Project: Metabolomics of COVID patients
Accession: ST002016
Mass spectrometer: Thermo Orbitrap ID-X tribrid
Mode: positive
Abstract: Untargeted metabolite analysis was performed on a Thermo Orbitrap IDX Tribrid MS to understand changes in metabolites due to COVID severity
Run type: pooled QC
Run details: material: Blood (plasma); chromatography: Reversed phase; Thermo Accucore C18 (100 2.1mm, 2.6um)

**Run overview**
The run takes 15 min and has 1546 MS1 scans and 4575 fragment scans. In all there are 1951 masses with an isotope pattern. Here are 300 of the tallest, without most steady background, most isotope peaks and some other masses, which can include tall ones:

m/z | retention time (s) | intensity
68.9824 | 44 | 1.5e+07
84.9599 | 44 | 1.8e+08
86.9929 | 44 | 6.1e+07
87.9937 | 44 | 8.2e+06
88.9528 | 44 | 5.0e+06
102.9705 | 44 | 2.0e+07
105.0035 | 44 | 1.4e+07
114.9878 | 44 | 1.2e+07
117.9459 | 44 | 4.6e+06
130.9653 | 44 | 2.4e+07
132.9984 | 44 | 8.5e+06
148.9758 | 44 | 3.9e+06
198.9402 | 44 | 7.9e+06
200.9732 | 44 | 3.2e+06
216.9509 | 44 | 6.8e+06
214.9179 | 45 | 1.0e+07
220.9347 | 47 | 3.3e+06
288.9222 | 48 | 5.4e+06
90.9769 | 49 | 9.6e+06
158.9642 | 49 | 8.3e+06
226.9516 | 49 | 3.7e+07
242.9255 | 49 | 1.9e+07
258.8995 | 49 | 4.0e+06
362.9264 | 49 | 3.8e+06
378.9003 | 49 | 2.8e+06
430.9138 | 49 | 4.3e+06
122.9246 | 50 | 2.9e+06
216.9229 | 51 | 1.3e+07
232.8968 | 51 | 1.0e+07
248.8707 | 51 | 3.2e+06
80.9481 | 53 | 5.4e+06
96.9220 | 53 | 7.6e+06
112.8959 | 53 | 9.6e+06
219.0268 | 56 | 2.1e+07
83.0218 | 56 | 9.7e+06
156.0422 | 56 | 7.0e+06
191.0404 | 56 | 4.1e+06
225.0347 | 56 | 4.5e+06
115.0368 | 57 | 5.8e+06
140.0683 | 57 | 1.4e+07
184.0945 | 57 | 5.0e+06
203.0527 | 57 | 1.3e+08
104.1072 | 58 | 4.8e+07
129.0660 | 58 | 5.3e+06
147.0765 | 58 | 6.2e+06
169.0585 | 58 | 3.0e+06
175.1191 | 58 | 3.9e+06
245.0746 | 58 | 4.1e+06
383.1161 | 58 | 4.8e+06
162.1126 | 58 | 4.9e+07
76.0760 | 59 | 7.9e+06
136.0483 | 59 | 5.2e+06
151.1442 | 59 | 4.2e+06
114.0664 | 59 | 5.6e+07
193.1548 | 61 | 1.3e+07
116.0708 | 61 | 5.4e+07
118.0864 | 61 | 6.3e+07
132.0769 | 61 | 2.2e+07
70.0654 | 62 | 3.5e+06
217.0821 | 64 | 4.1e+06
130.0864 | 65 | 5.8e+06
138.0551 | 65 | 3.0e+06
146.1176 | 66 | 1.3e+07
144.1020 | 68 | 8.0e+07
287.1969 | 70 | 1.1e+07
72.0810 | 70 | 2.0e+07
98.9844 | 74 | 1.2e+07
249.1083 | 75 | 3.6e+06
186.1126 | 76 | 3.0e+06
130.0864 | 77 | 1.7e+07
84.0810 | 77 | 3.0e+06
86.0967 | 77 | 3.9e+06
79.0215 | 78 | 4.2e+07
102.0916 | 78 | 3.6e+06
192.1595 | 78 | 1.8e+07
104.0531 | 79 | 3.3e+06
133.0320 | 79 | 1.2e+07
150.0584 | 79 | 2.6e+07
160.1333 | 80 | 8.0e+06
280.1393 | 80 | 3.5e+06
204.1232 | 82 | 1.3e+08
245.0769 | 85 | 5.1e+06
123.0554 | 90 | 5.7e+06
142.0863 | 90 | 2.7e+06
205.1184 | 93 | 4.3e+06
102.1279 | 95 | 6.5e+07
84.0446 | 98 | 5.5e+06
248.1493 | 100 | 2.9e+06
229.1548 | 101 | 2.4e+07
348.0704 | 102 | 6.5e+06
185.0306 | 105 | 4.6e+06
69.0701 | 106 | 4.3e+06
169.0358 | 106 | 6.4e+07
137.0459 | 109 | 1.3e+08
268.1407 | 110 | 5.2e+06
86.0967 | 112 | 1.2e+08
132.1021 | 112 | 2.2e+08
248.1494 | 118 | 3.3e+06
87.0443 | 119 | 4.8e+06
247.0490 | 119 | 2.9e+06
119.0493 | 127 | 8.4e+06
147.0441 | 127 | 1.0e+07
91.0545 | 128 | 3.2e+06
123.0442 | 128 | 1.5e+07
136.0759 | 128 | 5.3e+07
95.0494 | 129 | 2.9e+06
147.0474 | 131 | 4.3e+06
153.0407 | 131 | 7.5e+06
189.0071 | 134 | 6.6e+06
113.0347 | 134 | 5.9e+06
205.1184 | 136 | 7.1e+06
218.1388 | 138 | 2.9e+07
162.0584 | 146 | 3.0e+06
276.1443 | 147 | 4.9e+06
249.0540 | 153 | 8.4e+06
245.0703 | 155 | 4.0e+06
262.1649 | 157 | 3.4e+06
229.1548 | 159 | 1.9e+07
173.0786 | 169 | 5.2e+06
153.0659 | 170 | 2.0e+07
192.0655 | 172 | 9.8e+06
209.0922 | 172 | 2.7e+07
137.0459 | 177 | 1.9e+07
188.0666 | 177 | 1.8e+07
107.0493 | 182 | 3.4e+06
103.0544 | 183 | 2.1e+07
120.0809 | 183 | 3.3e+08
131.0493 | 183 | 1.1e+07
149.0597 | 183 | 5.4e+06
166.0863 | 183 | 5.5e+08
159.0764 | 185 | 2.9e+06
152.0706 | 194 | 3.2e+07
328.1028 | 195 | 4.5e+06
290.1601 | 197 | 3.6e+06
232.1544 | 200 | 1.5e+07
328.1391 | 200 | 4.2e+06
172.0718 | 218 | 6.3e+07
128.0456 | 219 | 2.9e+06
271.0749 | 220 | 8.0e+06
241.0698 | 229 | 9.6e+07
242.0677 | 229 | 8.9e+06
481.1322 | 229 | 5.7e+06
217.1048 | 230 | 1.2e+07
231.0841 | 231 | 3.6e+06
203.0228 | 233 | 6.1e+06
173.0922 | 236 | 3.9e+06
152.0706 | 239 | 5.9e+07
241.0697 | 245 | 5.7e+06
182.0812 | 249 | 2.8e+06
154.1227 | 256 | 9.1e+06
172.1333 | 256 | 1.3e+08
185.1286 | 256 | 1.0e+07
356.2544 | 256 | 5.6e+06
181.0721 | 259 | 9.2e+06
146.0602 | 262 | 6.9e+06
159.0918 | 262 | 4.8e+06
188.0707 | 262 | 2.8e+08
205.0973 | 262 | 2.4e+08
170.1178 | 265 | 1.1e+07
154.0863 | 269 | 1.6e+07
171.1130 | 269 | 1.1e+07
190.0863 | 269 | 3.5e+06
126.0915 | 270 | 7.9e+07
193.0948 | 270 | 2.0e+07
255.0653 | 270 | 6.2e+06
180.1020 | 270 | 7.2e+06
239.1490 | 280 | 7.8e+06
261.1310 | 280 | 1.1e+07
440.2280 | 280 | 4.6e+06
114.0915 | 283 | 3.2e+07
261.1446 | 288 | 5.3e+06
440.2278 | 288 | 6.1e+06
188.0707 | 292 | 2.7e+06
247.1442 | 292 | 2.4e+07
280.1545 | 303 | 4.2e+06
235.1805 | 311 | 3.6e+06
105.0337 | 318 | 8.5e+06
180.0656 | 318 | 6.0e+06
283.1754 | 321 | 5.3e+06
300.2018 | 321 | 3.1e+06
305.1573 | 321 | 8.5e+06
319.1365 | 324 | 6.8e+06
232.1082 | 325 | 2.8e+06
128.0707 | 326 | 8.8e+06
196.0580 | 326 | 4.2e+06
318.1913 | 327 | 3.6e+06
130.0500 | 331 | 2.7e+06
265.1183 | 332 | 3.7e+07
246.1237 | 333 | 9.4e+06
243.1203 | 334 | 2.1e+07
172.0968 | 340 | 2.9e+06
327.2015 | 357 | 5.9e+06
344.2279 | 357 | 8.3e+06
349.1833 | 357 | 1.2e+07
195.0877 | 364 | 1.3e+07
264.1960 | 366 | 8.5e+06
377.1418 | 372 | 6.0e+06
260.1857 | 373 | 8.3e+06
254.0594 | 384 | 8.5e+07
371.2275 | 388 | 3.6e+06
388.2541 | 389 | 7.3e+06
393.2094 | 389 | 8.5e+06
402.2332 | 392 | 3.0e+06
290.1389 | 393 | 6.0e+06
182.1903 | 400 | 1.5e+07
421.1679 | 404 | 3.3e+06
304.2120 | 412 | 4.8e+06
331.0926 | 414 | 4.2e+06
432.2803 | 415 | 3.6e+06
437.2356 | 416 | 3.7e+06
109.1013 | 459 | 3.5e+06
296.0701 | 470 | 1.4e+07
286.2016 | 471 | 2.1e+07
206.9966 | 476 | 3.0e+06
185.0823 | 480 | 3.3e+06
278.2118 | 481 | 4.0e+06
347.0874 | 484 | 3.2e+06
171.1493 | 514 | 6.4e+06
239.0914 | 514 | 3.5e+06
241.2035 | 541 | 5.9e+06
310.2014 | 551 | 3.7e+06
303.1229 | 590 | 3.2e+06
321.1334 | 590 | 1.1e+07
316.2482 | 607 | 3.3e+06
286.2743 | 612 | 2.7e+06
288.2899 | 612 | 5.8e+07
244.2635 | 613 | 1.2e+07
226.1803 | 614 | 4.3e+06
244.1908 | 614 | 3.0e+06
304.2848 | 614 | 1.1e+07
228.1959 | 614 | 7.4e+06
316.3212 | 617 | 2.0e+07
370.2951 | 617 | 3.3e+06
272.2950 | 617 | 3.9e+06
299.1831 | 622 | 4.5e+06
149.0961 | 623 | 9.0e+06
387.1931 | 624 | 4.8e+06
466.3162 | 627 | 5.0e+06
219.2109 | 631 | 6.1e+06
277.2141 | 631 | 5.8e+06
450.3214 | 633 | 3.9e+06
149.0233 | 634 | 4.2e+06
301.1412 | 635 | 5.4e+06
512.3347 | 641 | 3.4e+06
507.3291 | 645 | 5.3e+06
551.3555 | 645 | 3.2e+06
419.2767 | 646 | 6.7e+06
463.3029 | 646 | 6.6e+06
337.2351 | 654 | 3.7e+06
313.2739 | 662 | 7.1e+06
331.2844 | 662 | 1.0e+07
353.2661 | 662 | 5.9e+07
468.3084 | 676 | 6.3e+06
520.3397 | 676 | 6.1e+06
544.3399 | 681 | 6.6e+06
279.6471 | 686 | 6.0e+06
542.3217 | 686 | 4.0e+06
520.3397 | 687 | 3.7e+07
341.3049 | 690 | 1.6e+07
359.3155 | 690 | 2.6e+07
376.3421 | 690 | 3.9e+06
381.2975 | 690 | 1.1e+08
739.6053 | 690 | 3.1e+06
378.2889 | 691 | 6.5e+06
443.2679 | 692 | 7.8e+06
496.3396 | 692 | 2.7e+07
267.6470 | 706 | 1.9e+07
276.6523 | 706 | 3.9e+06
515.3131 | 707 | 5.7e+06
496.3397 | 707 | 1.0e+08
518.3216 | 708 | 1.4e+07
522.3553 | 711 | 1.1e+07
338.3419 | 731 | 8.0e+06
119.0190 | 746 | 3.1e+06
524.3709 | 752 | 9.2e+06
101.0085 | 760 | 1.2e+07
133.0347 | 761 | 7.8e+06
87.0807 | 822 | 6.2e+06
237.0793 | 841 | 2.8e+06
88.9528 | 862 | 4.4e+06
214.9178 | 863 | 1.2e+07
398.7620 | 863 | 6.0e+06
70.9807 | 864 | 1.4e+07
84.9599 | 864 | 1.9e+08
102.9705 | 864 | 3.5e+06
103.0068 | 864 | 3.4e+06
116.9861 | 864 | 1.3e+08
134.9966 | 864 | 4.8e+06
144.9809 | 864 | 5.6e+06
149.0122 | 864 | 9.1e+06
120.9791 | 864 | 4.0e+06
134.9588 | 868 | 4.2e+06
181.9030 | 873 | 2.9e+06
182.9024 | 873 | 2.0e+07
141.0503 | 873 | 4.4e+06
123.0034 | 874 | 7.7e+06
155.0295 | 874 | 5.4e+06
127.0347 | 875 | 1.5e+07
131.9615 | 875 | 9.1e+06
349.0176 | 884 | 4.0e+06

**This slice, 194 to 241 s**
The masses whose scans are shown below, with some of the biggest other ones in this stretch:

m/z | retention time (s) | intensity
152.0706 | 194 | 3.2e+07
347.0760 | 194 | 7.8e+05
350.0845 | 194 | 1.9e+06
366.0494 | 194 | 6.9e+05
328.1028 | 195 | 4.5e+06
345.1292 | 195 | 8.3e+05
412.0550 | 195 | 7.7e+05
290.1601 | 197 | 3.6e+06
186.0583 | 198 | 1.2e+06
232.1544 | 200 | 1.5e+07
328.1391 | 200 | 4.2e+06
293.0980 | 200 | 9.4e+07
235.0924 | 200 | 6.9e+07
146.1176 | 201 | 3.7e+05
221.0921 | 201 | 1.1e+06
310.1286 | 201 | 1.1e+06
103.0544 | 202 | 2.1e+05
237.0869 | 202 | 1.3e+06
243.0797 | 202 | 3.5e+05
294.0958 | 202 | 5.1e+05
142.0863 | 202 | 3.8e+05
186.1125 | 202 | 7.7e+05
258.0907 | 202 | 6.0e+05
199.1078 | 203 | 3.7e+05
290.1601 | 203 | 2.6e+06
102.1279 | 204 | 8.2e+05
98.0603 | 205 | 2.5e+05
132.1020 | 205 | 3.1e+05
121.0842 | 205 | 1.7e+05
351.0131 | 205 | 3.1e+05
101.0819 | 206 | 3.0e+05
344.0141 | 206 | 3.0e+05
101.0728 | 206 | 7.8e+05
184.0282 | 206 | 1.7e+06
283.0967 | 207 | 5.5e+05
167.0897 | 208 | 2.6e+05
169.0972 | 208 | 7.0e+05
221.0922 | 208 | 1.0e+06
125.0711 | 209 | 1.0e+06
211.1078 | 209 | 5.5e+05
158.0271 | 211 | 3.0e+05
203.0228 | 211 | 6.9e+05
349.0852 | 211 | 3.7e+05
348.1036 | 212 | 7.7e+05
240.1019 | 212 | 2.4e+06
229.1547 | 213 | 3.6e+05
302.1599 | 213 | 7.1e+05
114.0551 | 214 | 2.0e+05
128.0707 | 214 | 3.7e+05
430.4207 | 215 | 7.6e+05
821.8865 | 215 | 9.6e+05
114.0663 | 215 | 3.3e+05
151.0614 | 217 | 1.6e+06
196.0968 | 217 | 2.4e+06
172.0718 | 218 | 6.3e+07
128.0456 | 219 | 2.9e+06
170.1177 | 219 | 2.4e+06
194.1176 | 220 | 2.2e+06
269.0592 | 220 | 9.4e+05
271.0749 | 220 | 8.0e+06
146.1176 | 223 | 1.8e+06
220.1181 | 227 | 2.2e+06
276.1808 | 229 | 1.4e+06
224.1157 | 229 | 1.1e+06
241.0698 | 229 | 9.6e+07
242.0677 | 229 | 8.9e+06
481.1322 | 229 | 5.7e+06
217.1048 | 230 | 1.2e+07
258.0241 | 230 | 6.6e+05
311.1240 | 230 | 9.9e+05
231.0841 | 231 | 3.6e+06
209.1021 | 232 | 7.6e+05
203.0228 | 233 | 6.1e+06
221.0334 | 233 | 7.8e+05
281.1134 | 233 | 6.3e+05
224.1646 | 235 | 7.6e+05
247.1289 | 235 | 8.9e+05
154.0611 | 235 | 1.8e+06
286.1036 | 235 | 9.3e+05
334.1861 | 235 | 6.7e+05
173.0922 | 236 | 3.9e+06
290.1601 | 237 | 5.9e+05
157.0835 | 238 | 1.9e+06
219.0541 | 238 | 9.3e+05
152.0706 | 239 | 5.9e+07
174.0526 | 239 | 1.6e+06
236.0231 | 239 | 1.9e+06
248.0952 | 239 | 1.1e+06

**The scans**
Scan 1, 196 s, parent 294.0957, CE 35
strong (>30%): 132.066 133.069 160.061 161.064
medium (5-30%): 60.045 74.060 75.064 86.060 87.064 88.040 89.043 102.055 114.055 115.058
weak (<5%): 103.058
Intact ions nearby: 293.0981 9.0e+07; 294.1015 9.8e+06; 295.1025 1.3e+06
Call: Low-mass fragments fit 160.061 C6H10NO4+, 132.066 C5H10NO3+, 114.055 C5H8NO2+, 102.055 C4H8NO2+, 88.040 C3H6NO2+, 86.060 C4H8NO+, 74.060 C3H8NO+, 60.045 C2H6NO+. The spectrum may be mixed.

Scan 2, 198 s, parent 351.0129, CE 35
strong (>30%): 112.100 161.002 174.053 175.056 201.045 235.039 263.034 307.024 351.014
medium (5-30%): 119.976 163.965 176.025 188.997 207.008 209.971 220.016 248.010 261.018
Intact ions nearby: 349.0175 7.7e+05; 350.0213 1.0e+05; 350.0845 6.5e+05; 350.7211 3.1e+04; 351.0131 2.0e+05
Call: Losses from the precursor: CO2 to 307.024.

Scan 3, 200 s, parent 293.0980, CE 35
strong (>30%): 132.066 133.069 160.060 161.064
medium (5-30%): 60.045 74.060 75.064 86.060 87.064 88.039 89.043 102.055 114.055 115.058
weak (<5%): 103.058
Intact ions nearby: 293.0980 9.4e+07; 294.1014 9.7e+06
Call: Likely EDTA, O=C(O)CN(CCN(CC(=O)O)CC(=O)O)CC(=O)O (C10H16N2O8, [M+H]+). Estimated probability 0.90.
Ranked candidates for C10H16N2O8 [M+H]+: EDTA, O=C(O)CN(CCN(CC(=O)O)CC(=O)O)CC(=O)O (0.90); not listed (0.10)
Fragment ions: 160.060 = C6H10NO4+ (piece *CCN(CC(=O)O)CC(=O)O); 132.066 = C5H10NO3+; 114.055 = C5H8NO2+; 102.055 = C4H8NO2+; 88.039 = C3H6NO2+; 86.060 = C4H8NO+; 74.060 = C3H8NO+; 60.045 = C2H6NO+

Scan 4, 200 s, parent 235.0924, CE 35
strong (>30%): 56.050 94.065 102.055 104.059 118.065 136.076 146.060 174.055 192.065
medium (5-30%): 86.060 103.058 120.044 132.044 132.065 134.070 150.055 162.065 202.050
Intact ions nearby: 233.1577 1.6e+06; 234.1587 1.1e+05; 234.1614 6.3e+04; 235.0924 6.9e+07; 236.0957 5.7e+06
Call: Likely formula C8H14N2O6 ([M+H]+, ion C8H15N2O6+).

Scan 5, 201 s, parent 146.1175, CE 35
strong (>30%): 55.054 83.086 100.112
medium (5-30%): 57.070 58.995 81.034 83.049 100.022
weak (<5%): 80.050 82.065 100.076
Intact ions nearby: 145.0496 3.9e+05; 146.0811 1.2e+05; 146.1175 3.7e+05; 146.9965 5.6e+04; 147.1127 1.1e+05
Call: The ion is C7H16NO2+. Estimated probability 1.00.
Fragment ions: 100.112 = C6H14N+ (CH2O2 lost); 100.076 = C5H10NO+ (C2H6O lost); 83.086 = C6H11+ (CH5NO2 lost); 83.049 = C5H7O+; 82.065 = C5H8N+; 80.050 = C5H6N+; 57.070 = C4H9+ (C3H7NO2 lost); 55.054 = C4H7+ (C3H9NO2 lost)

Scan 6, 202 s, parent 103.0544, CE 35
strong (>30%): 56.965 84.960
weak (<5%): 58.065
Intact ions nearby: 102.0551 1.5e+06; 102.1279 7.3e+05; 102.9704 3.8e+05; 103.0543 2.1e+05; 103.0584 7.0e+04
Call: Tentative composition C8H7+. May be an in-source fragment. Some main peaks are unassigned, so the spectrum may be mixed. The spectrum may be mixed.

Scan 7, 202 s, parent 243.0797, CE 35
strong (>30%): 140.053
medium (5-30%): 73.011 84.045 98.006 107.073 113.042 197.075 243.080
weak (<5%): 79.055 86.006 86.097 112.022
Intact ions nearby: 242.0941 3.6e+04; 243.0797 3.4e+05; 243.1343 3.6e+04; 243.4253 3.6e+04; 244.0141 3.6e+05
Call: Tentative composition C10H15N2O3S+. Estimated probability 0.72.
Fragment ions: 243.080 = precursor; 197.075 = C9H13N2OS+ (CH2O2 lost); 140.053 = C7H10NS+; 113.042 = C6H9S+; 112.022 = C5H6NS+; 107.073 = C7H9N+•; 98.006 = C4H4NS+; 86.097 = C5H12N+; 86.006 = C3H4NS+; 84.045 = C4H6NO+; 79.055 = C6H7+; 73.011 = C3H5S+

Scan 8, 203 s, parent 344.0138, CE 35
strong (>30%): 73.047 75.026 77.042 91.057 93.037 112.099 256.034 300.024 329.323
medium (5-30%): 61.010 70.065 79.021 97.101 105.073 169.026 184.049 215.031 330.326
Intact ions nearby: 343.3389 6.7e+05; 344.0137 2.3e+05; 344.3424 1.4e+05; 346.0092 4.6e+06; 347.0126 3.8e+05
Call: Losses from the precursor: CO2 to 300.024. Low-mass fragments fit 97.101 C7H13+, 70.065 C4H8N+. The spectrum may be mixed.

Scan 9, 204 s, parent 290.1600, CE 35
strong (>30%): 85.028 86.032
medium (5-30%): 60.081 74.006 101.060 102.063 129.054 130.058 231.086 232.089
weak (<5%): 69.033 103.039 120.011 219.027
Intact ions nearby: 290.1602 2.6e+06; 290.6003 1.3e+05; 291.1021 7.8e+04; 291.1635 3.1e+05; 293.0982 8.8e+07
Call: Level 3: CAR 6:1;O2 | C13H23NO6 | [M+H]+. The places of the oxygens and of any double bond are not determined.
Fragment ions: 231.086 = C10H15O6+ (C3H9N lost); 129.054 = C6H9O3+; 103.039 = C4H7O3+; 101.060 = C5H9O2+; 85.028 = C4H5O2+; 69.033 = C4H5O+; 60.081 = C3H10N+

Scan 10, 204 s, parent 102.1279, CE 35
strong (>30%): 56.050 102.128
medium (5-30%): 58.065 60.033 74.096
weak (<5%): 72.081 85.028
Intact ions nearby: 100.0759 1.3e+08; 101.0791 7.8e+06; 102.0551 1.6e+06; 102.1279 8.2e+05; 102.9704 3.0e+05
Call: Likely formula C6H15N ([M+H]+, ion C6H16N+). The spectrum may be mixed.

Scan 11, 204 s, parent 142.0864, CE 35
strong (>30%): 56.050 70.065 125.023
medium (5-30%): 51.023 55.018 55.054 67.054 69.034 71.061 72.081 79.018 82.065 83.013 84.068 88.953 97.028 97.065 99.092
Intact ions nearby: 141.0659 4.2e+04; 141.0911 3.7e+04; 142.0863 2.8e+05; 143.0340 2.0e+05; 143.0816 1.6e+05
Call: The ion is C7H12NO2+. Estimated probability 0.95.
Fragment ions: 97.065 = C6H9O+ (CH3NO lost); 97.028 = C5H5O2+ (C2H7N lost); 83.013 = C4H3O2+ (C3H9N lost); 82.065 = C5H8N+ (C2H4O2 lost); 79.018 = C5H3O+; 72.081 = C4H10N+ (C3H2O2 lost); 70.065 = C4H8N+ (C3H4O2 lost); 69.034 = C4H5O+ (C3H7NO lost); 67.054 = C5H7+ (C2H5NO2 lost); 56.050 = C3H6N+ (C4H6O2 lost); 55.054 = C4H7+ (C3H5NO2 lost); 55.018 = C3H3O+ (C4H9NO lost); 51.023 = C4H3+ (C3H9NO2 lost)

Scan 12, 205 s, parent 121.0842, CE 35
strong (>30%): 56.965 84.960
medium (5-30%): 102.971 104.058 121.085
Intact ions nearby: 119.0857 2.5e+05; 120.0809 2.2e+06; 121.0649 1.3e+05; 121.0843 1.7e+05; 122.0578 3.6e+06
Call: Tentative composition C8H10N+. What was isolated is the M+1 isotope of that ion.

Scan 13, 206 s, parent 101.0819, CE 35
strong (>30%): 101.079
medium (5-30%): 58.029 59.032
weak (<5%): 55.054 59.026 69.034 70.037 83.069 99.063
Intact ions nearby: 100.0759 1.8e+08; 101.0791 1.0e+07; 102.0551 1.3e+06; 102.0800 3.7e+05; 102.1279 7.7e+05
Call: Low-mass fragments fit 58.029 C2H4NO+, 55.054 C4H7+.

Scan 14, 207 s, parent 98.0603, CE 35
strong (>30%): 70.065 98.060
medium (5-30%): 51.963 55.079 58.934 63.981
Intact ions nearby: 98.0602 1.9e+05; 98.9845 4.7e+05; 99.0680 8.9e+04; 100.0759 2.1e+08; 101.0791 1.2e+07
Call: Tentative composition C5H8NO+. May be an in-source fragment. Estimated probability 0.51.
Fragment ions: 98.060 = precursor; 70.065 = C4H8N+ (CO lost)

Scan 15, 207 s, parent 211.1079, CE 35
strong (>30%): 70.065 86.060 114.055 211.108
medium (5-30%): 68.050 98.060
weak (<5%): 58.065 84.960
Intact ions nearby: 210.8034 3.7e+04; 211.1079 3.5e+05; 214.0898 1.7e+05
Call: Tentatively Cyclic-Pro-hyp, O=C1C2CC(O)CN2C(=O)C2CCCN12 or a related isomer (C10H14N2O3, [M+H]+). Estimated probability 0.59. Likely class: Carboxylic acids and derivatives.
Fragment ions: 211.108 = precursor; 114.055 = C5H8NO2+ (C5H7NO lost); 98.060 = C5H8NO+; 86.060 = C4H8NO+; 70.065 = C4H8N+; 68.050 = C4H6N+; 58.065 = C3H8N+

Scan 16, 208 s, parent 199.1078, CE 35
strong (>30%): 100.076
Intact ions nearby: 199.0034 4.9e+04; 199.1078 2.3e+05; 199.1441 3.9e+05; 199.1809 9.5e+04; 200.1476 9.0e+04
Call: Likely formula C9H14N2O3 ([M+H]+, ion C9H15N2O3+). Estimated probability 0.72. The spectrum may be mixed.
Ranked candidates for C9H14N2O3 [M+H]+: 1-(morpholin-4-ylmethyl)pyrrolidine-2,5-dione, O=C1CCC(=O)N1CN1CCOCC1 (0.12); not listed (0.88)
Fragment ions: 100.076 = C5H10NO+ (C4H5NO2 lost)

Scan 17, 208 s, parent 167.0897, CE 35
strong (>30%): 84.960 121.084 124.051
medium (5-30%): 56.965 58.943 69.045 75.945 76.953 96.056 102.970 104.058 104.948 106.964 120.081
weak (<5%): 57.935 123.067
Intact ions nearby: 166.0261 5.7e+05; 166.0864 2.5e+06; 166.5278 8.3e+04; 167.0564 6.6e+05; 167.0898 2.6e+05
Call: The ion is C9H12NO2+. What was isolated is the M+1 isotope of that ion. The spectrum may be mixed.

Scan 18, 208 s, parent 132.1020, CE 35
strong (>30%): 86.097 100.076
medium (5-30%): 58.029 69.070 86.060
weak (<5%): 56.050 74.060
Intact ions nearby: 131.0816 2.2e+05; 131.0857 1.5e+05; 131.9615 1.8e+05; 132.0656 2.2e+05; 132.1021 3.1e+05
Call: Likely formula C6H13NO2 ([M+H]+, ion C6H14NO2+). Estimated probability 0.93.
Ranked candidates for C6H13NO2 [M+H]+: Isoleucine, CCC(C)C(N)C(=O)O (0.39); not listed (0.61)
Fragment ions: 100.076 = C5H10NO+ (CH4O lost); 86.097 = C5H12N+ (CH2O2 lost); 86.060 = C4H8NO+ (C2H6O lost); 74.060 = C3H8NO+ (C3H6O lost); 69.070 = C5H9+ (CH5NO2 lost); 58.029 = C2H4NO+ (C4H10O lost); 56.050 = C3H6N+ (C3H8O2 lost)

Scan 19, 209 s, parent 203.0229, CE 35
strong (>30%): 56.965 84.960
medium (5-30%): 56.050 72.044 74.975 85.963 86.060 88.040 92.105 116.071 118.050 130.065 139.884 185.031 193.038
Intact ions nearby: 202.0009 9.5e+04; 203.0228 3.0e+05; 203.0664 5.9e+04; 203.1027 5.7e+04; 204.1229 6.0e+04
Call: Losses from the precursor: C6H10O4 to 56.965. Low-mass fragments fit 88.040 C3H6NO2+, 86.060 C4H8NO+, 72.044 C3H6NO+, 56.050 C3H6N+.

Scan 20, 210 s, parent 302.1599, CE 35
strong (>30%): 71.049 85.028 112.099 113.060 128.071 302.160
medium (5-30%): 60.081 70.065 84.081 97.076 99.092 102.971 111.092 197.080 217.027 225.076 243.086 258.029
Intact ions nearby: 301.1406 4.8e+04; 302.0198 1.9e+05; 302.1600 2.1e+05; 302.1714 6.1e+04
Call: Likely formula C14H23NO6 ([M+H]+, ion C14H24NO6+). A better scan would help confirm this. Estimated probability 0.91. The spectrum may be mixed.
Fragment ions: 302.160 = precursor; 243.086 = C11H15O6+ (C3H9N lost); 225.076 = C11H13O5+; 197.080 = C10H13O4+; 128.071 = C6H10NO2+; 113.060 = C6H9O2+; 85.028 = C4H5O2+; 84.081 = C5H10N+; 71.049 = C4H7O+; 70.065 = C4H8N+; 60.081 = C3H10N+

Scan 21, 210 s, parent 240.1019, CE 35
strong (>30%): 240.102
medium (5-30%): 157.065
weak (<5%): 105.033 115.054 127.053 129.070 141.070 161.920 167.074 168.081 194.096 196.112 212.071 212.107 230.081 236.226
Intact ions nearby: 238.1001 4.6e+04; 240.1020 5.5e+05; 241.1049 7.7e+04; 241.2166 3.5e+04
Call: The ion is C15H14NO2+. Estimated probability 0.99.
Fragment ions: 240.102 = precursor; 212.107 = C14H14NO+ (CO lost); 212.071 = C13H10NO2+ (C2H4 lost); 196.112 = C14H14N+ (CO2 lost); 194.096 = C14H12N+ (CH2O2 lost); 168.081 = C12H10N+ (C3H4O2 lost); 167.074 = C12H9N+•; 157.065 = C11H9O+ (C4H5NO lost); 141.070 = C11H9+ (C4H5NO2 lost); 129.070 = C10H9+; 115.054 = C9H7+; 105.033 = C7H5O+

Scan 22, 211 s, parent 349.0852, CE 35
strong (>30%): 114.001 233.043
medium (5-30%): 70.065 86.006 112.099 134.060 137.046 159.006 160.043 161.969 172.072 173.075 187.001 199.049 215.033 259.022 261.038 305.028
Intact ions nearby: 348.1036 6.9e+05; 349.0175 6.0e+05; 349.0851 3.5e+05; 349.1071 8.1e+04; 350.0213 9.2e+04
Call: Tentative composition C16H17N2O5S+. This spectrum alone may not be enough to confirm it. Estimated probability 0.60. The spectrum may be mixed.
Fragment ions: 199.049 = C8H9NO5+•; 160.043 = C6H10NO2S+; 134.060 = C8H8NO+; 114.001 = C4H4NOS+; 86.006 = C3H4NS+; 70.065 = C4H8N+

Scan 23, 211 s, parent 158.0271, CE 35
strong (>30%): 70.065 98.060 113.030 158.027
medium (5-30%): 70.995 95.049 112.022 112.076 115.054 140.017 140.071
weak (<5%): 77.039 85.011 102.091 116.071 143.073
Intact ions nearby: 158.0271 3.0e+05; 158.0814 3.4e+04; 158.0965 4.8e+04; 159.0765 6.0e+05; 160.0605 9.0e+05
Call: Tentative composition C6H8NO2S+. This spectrum alone may not be enough to confirm it. Estimated probability 0.65.
Ranked candidates for C6H7NO2S [M+H]+: Cc1ncsc1CC(=O)O (0.23); 2-(1-methylidene-1,3-thiazol-5-yl)acetic acid, C=S1C=NC=C1CC(=O)O (0.04); not listed (0.73)
Fragment ions: 158.027 = precursor; 140.017 = C6H6NOS+ (H2O lost); 112.022 = C5H6NS+ (CH2O2 lost); 98.060 = C5H8NO+ (COS lost); 95.049 = C6H7O+ (HNOS lost); 85.011 = C4H5S+ (C2H3NO2 lost); 77.039 = C6H5+ (H3NO2S lost); 70.995 = C3H3S+ (C3H5NO2 lost); 70.065 = C4H8N+ (C2O2S lost)

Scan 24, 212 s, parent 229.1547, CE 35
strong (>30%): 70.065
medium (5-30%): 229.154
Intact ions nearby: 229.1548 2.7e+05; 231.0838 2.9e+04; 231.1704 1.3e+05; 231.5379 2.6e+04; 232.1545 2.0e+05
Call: The ion is C11H21N2O3+. Estimated probability 0.95.
Fragment ions: 229.154 = precursor; 70.065 = C4H8N+

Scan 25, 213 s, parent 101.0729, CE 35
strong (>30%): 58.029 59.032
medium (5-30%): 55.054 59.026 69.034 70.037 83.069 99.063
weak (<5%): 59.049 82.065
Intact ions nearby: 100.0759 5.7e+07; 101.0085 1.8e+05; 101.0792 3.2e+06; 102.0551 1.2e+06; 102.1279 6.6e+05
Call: Low-mass fragments fit 69.034 C4H5O+, 58.029 C2H4NO+, 55.054 C4H7+. The spectrum may be mixed.

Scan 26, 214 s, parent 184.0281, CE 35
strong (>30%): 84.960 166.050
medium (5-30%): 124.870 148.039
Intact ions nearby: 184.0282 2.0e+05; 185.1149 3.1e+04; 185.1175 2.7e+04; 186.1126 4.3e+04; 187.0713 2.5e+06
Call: Reads as inorganic or metal-containing ion. A better scan would help confirm this. Estimated probability 0.78.

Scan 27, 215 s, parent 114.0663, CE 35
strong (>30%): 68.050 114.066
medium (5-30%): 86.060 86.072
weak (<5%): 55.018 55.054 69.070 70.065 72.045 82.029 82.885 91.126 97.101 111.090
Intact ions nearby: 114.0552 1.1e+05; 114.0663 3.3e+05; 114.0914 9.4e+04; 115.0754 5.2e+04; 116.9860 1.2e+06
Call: Likely formula C4H7N3O ([M+H]+, ion C4H8N3O+).

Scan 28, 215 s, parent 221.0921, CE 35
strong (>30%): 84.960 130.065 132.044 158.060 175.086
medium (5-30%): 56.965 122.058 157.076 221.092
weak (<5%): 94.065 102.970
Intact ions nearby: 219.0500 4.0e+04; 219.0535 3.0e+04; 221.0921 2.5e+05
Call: Likely formula C11H12N2O3 ([M+H]+, ion C11H13N2O3+). Estimated probability 0.93.
Ranked candidates for C11H12N2O3 [M+H]+: Oxindolylalanine, NC(CC1C(=O)Nc2ccccc21)C(=O)O (0.59); O=C(O)C1CC2c3ccccc3NOC2N1 (0.04); 2-(3-amino-2-oxo-3,4-dihydro-1H-quinolin-4-yl)acetic acid, NC1C(=O)Nc2ccccc2C1CC(=O)O (0.04); O=C(O)C1CC2(O)c3ccccc3NC2N1 (0.03); not listed (0.30)
Fragment ions: 221.092 = precursor; 175.086 = C10H11N2O+ (CH2O2 lost); 158.060 = C10H8NO+ (CH5NO2 lost); 157.076 = C10H9N2+ (CH2O2 + H2O lost); 132.044 = C8H6NO+ (C3H7NO2 lost); 130.065 = C9H8N+ (C2H5NO3 lost); 94.065 = C6H8N+

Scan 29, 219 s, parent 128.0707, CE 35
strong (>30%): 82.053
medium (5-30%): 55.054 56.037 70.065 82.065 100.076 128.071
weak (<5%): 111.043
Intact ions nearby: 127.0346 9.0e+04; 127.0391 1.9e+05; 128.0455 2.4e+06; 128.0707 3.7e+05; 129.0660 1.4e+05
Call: Likely formula C6H9NO2 ([M+H]+, ion C6H10NO2+). Some main peaks are unassigned, so the spectrum may be mixed. The spectrum may be mixed.

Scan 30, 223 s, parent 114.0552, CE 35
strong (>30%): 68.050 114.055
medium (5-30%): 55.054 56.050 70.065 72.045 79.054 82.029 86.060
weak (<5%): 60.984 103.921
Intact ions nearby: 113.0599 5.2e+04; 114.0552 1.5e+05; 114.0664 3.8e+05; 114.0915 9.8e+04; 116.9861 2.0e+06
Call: Likely formula C5H7NO2 ([M+H]+, ion C5H8NO2+). Estimated probability 0.72. The spectrum may be mixed.
Fragment ions: 114.055 = precursor; 86.060 = C4H8NO+ (CO lost); 82.029 = C4H4NO+ (CH4O lost); 72.045 = C3H6NO+ (C2H2O lost); 70.065 = C4H8N+ (CO2 lost); 68.050 = C4H6N+ (CH2O2 lost); 56.050 = C3H6N+ (C2H2O2 lost); 55.054 = C4H7+ (CHNO2 lost)

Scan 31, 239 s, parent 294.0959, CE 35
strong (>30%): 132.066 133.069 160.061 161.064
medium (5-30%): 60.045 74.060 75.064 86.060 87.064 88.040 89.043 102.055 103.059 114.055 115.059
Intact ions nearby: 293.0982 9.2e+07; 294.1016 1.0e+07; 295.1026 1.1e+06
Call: Low-mass fragments fit 160.061 C6H10NO4+, 132.066 C5H10NO3+, 114.055 C5H8NO2+, 102.055 C4H8NO2+, 88.040 C3H6NO2+, 86.060 C4H8NO+, 74.060 C3H8NO+, 60.045 C2H6NO+. The spectrum may be mixed.

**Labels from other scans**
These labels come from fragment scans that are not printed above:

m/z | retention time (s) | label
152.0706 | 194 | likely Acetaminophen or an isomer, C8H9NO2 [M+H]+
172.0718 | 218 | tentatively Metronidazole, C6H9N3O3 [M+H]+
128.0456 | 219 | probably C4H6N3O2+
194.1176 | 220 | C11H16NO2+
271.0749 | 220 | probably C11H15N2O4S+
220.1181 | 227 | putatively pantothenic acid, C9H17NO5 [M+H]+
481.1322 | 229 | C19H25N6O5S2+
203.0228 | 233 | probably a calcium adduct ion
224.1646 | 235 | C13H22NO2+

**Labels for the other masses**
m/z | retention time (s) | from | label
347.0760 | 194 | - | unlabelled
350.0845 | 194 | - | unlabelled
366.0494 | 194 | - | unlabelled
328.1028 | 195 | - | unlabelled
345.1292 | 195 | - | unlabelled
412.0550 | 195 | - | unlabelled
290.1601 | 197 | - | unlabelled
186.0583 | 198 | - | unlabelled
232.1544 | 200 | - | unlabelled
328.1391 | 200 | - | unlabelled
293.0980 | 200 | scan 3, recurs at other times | likely EDTA, C10H16N2O8 [M+H]+, usually a lab contaminant (perhaps background, or a peak's tail)
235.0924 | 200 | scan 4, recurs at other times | probably C8H14N2O6 [M+H]+ (perhaps background, or a peak's tail)
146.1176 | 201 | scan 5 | C7H16NO2+
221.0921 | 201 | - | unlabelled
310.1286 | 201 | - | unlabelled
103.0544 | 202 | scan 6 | tentatively C8H7+ (the spectrum may be mixed)
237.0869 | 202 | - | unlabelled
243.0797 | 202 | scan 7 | tentatively C10H15N2O3S+
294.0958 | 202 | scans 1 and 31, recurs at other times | unlabelled (perhaps background, or a peak's tail)
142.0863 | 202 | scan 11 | C7H12NO2+
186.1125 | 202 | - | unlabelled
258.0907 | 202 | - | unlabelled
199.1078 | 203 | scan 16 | probably C9H14N2O3 [M+H]+ (the spectrum may be mixed)
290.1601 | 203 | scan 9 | CAR 6:1;O2, C13H23NO6 [M+H]+
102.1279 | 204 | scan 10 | probably C6H15N [M+H]+ (the spectrum may be mixed)
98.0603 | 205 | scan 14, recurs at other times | tentatively C5H8NO+ (perhaps background, or a peak's tail)
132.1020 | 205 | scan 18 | probably C6H13NO2 [M+H]+
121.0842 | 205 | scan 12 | perhaps an isotope peak of C8H10N+
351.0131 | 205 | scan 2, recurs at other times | unlabelled (perhaps background, or a peak's tail)
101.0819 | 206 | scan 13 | unlabelled
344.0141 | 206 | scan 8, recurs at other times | unlabelled (perhaps background, or a peak's tail)
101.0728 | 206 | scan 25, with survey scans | probably an isotope peak of 100.0759
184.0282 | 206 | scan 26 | probably an inorganic or metal-containing ion
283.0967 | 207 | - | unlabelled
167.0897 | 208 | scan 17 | perhaps an isotope peak of C9H12NO2+
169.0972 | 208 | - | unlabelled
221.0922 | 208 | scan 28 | probably C11H12N2O3 [M+H]+
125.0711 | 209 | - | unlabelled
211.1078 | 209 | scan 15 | tentatively Cyclic-Pro-hyp or an isomer, C10H14N2O3 [M+H]+
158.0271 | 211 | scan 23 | tentatively C6H8NO2S+
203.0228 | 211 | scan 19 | unlabelled
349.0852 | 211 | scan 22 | tentatively C16H17N2O5S+ (the spectrum may be mixed)
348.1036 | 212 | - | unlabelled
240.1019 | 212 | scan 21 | C15H14NO2+
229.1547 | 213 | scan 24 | C11H21N2O3+
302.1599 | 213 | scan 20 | probably C14H23NO6 [M+H]+ (the spectrum may be mixed)
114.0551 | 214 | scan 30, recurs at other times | probably C5H7NO2 [M+H]+ (the spectrum may be mixed) (perhaps background, or a peak's tail)
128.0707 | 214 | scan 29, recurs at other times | probably C6H9NO2 [M+H]+ (the spectrum may be mixed) (perhaps background, or a peak's tail)
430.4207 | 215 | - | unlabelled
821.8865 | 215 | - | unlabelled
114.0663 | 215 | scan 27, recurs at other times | probably C4H7N3O [M+H]+ (perhaps background, or a peak's tail)
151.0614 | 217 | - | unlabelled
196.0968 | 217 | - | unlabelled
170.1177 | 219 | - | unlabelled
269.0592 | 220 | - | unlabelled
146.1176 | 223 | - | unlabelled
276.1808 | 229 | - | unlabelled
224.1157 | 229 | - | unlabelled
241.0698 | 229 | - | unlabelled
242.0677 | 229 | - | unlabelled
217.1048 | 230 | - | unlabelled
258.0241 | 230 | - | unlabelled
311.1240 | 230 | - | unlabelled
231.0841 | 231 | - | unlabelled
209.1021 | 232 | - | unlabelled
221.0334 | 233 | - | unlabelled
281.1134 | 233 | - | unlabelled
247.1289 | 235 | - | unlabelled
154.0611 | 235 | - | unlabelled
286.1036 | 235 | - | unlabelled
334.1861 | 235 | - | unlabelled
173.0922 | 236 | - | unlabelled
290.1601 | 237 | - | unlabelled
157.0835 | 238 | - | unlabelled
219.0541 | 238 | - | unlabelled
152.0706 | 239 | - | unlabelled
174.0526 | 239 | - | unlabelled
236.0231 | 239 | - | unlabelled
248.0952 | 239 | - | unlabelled